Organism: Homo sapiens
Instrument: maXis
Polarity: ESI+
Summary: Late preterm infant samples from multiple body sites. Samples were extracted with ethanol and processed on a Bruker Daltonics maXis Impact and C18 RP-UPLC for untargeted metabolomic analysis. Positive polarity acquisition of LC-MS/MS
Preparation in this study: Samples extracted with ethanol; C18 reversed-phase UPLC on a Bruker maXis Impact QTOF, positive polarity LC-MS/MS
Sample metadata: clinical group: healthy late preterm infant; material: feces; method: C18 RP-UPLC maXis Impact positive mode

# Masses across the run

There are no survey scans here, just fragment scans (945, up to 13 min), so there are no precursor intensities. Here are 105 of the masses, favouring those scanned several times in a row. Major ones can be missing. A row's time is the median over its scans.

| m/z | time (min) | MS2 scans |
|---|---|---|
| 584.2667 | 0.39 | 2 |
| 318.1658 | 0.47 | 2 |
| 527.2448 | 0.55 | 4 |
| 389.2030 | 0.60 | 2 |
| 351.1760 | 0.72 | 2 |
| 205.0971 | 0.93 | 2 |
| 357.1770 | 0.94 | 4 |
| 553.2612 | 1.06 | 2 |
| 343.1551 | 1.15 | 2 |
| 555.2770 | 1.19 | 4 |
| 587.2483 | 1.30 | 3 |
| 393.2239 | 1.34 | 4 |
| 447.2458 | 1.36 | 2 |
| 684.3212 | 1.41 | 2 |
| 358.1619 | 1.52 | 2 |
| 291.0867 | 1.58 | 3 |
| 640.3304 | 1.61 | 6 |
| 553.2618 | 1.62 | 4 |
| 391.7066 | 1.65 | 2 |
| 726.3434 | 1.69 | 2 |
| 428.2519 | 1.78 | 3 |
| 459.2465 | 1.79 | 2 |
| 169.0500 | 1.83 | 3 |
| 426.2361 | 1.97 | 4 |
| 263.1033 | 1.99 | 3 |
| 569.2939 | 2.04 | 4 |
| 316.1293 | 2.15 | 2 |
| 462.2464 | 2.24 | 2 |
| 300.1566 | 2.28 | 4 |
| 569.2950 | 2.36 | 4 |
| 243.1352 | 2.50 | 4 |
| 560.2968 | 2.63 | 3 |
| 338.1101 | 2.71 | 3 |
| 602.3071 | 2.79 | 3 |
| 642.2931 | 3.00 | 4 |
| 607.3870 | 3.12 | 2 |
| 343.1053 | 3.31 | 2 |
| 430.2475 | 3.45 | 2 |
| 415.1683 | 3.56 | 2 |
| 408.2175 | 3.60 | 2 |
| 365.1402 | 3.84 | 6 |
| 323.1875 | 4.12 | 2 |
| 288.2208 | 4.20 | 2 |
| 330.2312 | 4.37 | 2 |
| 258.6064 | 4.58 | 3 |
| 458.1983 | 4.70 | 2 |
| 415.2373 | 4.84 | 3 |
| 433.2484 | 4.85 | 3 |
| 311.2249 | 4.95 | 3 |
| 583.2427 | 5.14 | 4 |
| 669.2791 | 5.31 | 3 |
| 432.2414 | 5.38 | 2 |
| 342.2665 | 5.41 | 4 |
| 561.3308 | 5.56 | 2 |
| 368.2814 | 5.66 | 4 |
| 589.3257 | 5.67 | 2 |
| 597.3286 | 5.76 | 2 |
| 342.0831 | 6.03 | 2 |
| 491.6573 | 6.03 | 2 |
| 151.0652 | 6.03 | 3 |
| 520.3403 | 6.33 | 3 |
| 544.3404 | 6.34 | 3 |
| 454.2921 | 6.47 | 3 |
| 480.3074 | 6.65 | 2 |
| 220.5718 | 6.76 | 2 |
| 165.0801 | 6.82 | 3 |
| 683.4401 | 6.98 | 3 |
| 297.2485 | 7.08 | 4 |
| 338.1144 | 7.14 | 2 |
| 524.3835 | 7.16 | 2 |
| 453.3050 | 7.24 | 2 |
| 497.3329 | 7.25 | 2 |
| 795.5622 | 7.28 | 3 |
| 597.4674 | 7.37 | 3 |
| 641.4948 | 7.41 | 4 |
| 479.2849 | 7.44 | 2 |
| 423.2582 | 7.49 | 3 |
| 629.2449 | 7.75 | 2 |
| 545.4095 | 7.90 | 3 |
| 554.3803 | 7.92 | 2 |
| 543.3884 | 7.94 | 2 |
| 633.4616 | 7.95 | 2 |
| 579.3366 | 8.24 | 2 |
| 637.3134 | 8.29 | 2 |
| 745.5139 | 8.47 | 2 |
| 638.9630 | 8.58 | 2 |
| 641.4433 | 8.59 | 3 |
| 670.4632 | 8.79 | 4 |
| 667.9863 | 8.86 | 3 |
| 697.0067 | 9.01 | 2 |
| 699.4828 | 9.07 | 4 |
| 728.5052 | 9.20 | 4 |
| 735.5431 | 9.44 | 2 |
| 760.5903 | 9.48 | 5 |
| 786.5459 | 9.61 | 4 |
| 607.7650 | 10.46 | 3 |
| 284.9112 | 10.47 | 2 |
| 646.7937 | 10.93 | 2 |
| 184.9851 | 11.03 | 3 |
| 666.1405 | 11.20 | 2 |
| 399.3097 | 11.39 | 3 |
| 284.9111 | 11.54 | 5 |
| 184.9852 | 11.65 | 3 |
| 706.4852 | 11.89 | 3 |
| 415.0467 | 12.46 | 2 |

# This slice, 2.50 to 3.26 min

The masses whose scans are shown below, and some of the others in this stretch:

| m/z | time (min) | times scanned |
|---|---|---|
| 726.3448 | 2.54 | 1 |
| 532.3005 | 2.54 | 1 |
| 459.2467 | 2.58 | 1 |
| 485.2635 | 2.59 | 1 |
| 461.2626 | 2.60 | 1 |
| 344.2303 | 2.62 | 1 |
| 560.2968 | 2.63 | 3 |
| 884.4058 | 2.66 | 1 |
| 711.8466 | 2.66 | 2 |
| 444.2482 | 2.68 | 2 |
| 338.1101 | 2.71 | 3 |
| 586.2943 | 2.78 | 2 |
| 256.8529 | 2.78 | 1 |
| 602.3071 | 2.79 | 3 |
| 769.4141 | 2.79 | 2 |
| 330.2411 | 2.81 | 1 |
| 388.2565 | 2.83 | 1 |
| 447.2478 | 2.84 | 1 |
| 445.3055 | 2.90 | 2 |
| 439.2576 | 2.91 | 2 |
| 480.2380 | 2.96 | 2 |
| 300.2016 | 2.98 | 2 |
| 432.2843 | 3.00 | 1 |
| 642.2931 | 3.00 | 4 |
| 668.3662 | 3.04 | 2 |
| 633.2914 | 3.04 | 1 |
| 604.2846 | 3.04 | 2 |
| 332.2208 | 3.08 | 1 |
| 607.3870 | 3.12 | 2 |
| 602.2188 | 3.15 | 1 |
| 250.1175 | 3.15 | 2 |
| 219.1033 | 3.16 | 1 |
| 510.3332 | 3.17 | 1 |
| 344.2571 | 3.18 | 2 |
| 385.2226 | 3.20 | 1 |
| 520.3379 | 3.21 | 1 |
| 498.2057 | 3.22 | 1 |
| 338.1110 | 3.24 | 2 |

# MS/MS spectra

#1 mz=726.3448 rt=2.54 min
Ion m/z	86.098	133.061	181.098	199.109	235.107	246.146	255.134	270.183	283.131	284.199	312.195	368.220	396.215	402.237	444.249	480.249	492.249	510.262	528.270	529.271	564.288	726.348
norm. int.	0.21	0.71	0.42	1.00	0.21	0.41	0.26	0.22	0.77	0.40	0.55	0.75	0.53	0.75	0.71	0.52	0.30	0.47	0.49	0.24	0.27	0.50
Tentative composition C29H52N5O16+.
Peak assignments:
  m/z 726.348 precursor
  m/z 564.288 C23H42N5O11+ (loss of C6H10O5)
  m/z 492.249 C16H38N5O12+
  m/z 444.249 C19H34N5O7+
  m/z 402.237 C17H32N5O6+
  m/z 283.131 C13H19N2O5+
  m/z 255.134 C12H19N2O4+
  m/z 246.146 C10H20N3O4+
  m/z 235.107 C12H15N2O3+
  m/z 199.109 C9H15N2O3+
  m/z 181.098 C9H13N2O2+
  m/z 133.061 C4H9N2O3+

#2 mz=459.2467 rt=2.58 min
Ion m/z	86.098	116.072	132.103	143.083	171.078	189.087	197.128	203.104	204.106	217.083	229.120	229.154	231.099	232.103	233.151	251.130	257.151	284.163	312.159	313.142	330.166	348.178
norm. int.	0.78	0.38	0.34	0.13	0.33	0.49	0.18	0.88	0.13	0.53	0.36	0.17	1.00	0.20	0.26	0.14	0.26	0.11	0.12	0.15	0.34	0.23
C20H35N4O8+; most likely C20H34N4O8 as [M+H]+. No structure assigned. A better scan would help confirm this.
Peak assignments:
  m/z 330.166 C14H24N3O6+ (loss of C6H11NO2)
  m/z 257.151 C12H21N2O4+
  m/z 233.151 C10H21N2O4+
  m/z 231.099 C9H15N2O5+
  m/z 229.154 C11H21N2O3+
  m/z 229.120 C10H17N2O4+
  m/z 217.083 C8H13N2O5+
  m/z 203.104 C8H15N2O4+
  m/z 197.128 C10H17N2O2+
  m/z 189.087 C7H13N2O4+
  m/z 171.078 C7H11N2O3+
  m/z 132.103 C6H14NO2+
  m/z 116.072 C5H10NO2+
Chance of each structure for C20H34N4O8 [M+H]+:
  CCC(C)C(NC(=O)C(CCC(=O)O)NC(=O)C(N)C(C)O)C(=O)N1CCCC1C(=O)O (in silico), p=5%
  CC(C)CC(NC(=O)C(CCC(=O)O)NC(=O)C(N)C(C)O)C(=O)N1CCCC1C(=O)O (in silico), p=5%
  none of these, p=90%

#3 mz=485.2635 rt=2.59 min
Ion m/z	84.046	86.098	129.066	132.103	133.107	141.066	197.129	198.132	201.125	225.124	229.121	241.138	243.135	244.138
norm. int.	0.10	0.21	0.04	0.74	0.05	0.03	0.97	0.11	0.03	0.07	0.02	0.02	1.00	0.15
Tentative composition C22H37N4O8+. Likely class: Carboxylic acids and derivatives.
Peak assignments:
  m/z 243.135 C11H19N2O4+
  m/z 225.124 C11H17N2O3+
  m/z 197.129 C10H17N2O2+
  m/z 132.103 C6H14NO2+
  m/z 86.098 C5H12N+

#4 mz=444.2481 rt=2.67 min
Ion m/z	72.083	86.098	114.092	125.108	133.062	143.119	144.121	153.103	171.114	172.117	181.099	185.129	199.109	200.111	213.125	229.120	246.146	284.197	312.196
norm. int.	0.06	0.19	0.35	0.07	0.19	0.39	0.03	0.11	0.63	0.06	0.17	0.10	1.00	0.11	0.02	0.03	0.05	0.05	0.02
C19H34N5O7+; most likely C19H33N5O7 as [M+H]+. No structure assigned.
Peak assignments:
  m/z 284.197 C14H26N3O3+ (loss of C5H8N2O4)
  m/z 246.146 C10H20N3O4+ (loss of C9H14N2O3)
  m/z 199.109 C9H15N2O3+
  m/z 185.129 C9H17N2O2+
  m/z 181.099 C9H13N2O2+
  m/z 171.114 C8H15N2O2+
  m/z 153.103 C8H13N2O+
  m/z 143.119 C7H15N2O+
  m/z 133.062 C4H9N2O3+
  m/z 125.108 C7H13N2+
  m/z 114.092 C6H12NO+

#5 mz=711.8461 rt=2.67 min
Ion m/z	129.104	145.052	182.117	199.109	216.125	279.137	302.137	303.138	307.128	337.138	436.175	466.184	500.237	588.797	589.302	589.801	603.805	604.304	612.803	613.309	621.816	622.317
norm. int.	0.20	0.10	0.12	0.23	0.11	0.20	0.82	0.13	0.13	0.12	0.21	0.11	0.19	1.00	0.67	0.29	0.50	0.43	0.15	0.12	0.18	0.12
By mass alone: 129.104 C6H13N2O+. Formula: undetermined. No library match.

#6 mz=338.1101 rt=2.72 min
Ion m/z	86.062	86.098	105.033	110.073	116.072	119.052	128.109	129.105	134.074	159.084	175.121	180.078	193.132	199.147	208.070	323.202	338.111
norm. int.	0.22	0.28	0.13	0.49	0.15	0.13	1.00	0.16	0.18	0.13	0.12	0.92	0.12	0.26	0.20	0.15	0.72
By mass alone: 116.072 C5H10NO2+, 86.098 C5H12N+. Commonly read as 86.098 (leucine or isoleucine immonium), though other structures fit. Formula: undetermined. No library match.

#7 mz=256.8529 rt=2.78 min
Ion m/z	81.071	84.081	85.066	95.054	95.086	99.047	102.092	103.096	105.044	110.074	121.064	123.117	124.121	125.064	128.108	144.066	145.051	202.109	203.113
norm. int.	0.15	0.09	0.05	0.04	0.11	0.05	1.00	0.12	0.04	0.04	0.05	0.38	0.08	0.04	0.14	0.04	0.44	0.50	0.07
Formula: undetermined. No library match.

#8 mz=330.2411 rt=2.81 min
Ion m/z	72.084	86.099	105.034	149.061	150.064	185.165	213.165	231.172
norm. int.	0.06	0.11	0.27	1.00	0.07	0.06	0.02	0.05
Candidate ion formulas, none certain: C21H32NO2+, score 0.50. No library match.

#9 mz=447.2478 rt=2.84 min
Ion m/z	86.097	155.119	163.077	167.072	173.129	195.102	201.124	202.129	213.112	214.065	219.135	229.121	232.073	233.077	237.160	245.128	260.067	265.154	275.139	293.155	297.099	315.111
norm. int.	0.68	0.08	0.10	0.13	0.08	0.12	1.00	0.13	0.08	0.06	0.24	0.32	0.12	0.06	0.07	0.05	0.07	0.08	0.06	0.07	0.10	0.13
[M+H]+ of C19H34N4O8; a weak lead is Asp-Leu-Leu-Ser, CC(C)CC(NC(=O)C(N)CC(=O)O)C(=O)NC(CC(C)C)C(=O)NC(CO)C(=O)O or something close to it. Likely class: Polypeptides.
Peak assignments:
  m/z 265.154 C14H21N2O3+ (loss of C5H14N2O5)
  m/z 245.128 C14H17N2O2+
  m/z 237.160 C13H21N2O2+
  m/z 232.073 C11H10N3O3+
  m/z 219.135 C9H19N2O4+
  m/z 201.124 C9H17N2O3+
  m/z 195.102 C11H15O3+
  m/z 173.129 C8H17N2O2+
  m/z 167.072 C9H11O3+
  m/z 155.119 C8H15N2O+
  m/z 86.097 C5H12N+

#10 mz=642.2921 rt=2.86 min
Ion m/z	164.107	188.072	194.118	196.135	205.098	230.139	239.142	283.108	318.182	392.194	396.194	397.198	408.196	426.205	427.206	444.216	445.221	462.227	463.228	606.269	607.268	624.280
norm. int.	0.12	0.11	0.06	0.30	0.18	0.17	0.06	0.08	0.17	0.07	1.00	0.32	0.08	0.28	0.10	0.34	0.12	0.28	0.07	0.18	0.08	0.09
Tentative composition C29H44N3O13+.
Peak assignments:
  m/z 624.280 C29H42N3O12+ (loss of H2O)
  m/z 606.269 C29H40N3O11+ (loss of 2 H2O)
  m/z 408.196 C16H30N3O9+
  m/z 392.194 C17H30NO9+
  m/z 318.182 C17H24N3O3+
  m/z 283.108 C16H15N2O3+
  m/z 230.139 C11H20NO4+
  m/z 205.098 C11H13N2O2+
  m/z 196.135 C11H18NO2+
  m/z 194.118 C11H16NO2+
  m/z 188.072 C11H10NO2+
  m/z 164.107 C10H14NO+

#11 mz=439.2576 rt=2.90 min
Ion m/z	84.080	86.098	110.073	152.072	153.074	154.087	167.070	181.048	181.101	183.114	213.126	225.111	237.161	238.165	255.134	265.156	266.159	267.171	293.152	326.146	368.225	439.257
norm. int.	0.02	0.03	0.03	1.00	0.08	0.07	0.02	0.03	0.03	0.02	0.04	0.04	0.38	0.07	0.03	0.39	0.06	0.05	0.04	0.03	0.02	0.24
Tentative composition C21H35N4O6+. The call may need more than this one scan.
Peak assignments:
  m/z 267.171 C14H23N2O3+ (loss of C7H12N2O3)
  m/z 265.156 C14H21N2O3+ (loss of C7H14N2O3)
  m/z 237.161 C13H21N2O2+
  m/z 154.087 C8H12NO2+
  m/z 152.072 C8H10NO2+

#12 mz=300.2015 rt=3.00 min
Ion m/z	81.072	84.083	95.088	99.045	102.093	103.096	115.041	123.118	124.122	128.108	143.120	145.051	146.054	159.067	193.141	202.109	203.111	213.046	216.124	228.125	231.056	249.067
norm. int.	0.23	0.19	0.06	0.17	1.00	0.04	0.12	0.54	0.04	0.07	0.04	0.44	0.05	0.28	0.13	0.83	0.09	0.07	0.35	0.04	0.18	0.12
Probably not a sample metabolite as such: magnesium adduct ion, MgC12H31NO4Na+.

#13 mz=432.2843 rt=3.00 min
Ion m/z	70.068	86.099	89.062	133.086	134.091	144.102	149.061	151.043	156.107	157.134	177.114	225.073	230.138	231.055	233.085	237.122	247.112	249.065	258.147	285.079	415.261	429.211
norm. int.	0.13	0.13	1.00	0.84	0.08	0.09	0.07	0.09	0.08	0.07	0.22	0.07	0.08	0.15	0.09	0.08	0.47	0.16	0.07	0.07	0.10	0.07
Tentative composition C24H38N3O4+. Much of the strong signal is not assigned to this ion.

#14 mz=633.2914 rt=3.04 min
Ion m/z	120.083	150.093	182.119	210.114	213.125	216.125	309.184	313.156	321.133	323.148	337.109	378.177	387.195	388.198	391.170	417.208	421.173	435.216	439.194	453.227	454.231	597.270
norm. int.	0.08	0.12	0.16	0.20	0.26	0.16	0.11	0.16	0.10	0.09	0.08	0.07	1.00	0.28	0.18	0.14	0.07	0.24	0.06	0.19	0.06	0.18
Mass differences fit 2 H2O to 597.270, C6H12O6 to 453.227, C12H20O10 to 309.184. Formula: undetermined. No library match.

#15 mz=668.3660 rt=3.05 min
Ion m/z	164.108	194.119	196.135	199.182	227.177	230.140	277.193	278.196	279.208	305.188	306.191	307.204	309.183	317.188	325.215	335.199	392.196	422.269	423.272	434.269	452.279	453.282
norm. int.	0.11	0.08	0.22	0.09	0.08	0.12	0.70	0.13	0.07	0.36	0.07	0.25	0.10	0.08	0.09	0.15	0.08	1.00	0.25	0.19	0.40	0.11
By mass alone: 164.108 C10H14NO+. Formula: undetermined. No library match.

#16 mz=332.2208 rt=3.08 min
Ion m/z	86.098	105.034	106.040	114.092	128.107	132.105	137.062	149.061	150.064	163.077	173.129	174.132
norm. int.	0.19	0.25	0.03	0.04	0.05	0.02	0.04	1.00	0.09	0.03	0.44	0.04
C15H30N3O5+; most likely C15H29N3O5 as [M+H]+. No structure assigned. A better scan would help confirm this.
Peak assignments:
  m/z 173.129 C8H17N2O2+ (loss of C7H13NO3)
  m/z 149.061 C9H9O2+
  m/z 128.107 C7H14NO+
  m/z 114.092 C6H12NO+
  m/z 105.034 C7H5O+
Chance of each structure for C15H29N3O5 [M+H]+:
  Ser-Leu-Leu, CC(C)CC(NC(=O)C(CC(C)C)NC(=O)C(N)CO)C(=O)O, p=12%
  Ser-Ile-Leu, CCC(C)C(NC(=O)C(N)CO)C(=O)NC(CC(C)C)C(=O)O, p=4%
  Ser-Leu-Ile, CCC(C)C(NC(=O)C(CC(C)C)NC(=O)C(N)CO)C(=O)O, p=3%
  Ser-Ile-Ile, CCC(C)C(NC(=O)C(NC(=O)C(N)CO)C(C)CC)C(=O)O, p=3%
  none of these, p=78%

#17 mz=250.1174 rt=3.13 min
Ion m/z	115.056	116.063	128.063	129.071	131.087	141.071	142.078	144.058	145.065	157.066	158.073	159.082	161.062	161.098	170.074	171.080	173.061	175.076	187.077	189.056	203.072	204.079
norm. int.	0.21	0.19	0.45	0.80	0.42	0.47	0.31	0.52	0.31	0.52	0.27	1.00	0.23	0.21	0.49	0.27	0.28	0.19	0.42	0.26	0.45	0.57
Tentative composition C14H17O4+. What was isolated is the M+1 isotope of that ion.

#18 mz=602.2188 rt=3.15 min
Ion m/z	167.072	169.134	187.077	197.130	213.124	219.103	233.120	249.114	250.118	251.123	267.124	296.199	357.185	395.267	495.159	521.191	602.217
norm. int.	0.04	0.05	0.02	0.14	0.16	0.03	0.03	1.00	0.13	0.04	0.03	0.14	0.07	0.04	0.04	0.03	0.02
Tentative composition C29H33N5NaO8+. Another ion of the same compound would help confirm this.
Peak assignments:
  m/z 602.217 precursor
  m/z 169.134 C9H17N2O+

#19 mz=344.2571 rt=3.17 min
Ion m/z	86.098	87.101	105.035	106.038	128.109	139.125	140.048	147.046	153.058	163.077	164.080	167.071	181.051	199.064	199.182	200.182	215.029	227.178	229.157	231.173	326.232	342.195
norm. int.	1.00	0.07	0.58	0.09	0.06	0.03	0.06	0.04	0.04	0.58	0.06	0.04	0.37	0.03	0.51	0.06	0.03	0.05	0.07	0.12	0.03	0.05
C17H34N3O4+; most likely C17H33N3O4 as [M+H]+. No structure assigned. A better scan would help confirm this.
Peak assignments:
  m/z 229.157 C11H21N2O3+ (loss of C6H13NO)
  m/z 199.182 C11H23N2O+ (loss of C6H11NO3)
  m/z 181.051 C9H9O4+
  m/z 167.071 C9H11O3+
  m/z 163.077 C10H11O2+
Chance of each structure for C17H33N3O4 [M+H]+:
  Leu-Leu-Val, CC(C)CC(N)C(=O)NC(CC(C)C)C(=O)NC(C(=O)O)C(C)C, p=5%
  Ile-Leu-Val, CCC(C)C(N)C(=O)NC(CC(C)C)C(=O)NC(C(=O)O)C(C)C, p=3%
  Leu-Ile-Val, CCC(C)C(NC(=O)C(N)CC(C)C)C(=O)NC(C(=O)O)C(C)C, p=3%
  none of these, p=89%

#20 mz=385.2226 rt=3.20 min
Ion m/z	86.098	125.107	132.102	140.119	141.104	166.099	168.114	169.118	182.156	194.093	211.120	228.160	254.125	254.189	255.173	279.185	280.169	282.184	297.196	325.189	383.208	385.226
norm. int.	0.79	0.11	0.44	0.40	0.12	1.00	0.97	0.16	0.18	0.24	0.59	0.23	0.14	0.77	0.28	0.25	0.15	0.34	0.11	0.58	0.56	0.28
By mass alone: 86.098 C5H12N+. Commonly read as 86.098 (leucine or isoleucine immonium), though other structures fit. Candidate ion formulas, none certain: C21H29N4O3+, score 0.11. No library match.

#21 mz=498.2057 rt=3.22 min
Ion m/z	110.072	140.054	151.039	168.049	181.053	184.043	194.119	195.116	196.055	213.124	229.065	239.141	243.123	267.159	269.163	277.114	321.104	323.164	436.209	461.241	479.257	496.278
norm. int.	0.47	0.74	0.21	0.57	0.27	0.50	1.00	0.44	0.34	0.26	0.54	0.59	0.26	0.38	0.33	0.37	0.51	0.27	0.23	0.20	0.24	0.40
Candidate ion formulas, none certain: C26H32N3O5S+, score 0.19. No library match.

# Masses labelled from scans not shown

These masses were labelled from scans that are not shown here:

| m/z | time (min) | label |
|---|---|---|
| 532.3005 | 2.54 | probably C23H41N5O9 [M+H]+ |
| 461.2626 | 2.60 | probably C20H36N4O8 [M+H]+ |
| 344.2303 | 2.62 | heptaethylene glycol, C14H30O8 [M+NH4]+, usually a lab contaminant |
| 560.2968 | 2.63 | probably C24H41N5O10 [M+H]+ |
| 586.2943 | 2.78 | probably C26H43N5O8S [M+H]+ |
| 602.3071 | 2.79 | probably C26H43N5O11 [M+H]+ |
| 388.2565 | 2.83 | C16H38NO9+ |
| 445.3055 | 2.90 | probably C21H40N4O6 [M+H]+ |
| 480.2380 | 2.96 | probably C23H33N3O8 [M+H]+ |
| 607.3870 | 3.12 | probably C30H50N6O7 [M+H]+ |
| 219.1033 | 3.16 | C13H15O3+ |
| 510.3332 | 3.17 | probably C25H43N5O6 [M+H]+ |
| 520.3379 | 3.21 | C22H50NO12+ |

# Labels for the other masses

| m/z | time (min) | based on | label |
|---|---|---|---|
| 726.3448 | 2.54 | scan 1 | tentatively C29H52N5O16+ |
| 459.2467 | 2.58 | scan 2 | probably C20H34N4O8 [M+H]+ |
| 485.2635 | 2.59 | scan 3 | tentatively C22H37N4O8+ |
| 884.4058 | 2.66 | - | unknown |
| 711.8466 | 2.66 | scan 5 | unknown |
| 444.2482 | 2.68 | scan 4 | probably C19H33N5O7 [M+H]+ |
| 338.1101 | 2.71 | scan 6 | unknown |
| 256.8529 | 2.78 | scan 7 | unknown |
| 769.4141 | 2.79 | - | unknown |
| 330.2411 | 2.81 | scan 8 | unknown |
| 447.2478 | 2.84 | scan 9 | tentatively Asp-Leu-Leu-Ser or an isomer, C19H34N4O8 [M+H]+ |
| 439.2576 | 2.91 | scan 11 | tentatively C21H35N4O6+ |
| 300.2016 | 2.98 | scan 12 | probably a magnesium adduct ion |
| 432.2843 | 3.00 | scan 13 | tentatively C24H38N3O4+ (the spectrum may be mixed) |
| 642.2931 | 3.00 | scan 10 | tentatively C29H44N3O13+ |
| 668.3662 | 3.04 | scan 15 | unknown |
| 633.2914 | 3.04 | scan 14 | unknown |
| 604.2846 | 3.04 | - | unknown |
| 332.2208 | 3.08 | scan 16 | probably C15H29N3O5 [M+H]+ |
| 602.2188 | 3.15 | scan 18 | tentatively C29H33N5NaO8+ |
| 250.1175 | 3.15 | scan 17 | perhaps an isotope peak of C14H17O4+ |
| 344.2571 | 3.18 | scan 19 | probably C17H33N3O4 [M+H]+ |
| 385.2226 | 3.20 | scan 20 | unknown |
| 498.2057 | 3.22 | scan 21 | unknown |
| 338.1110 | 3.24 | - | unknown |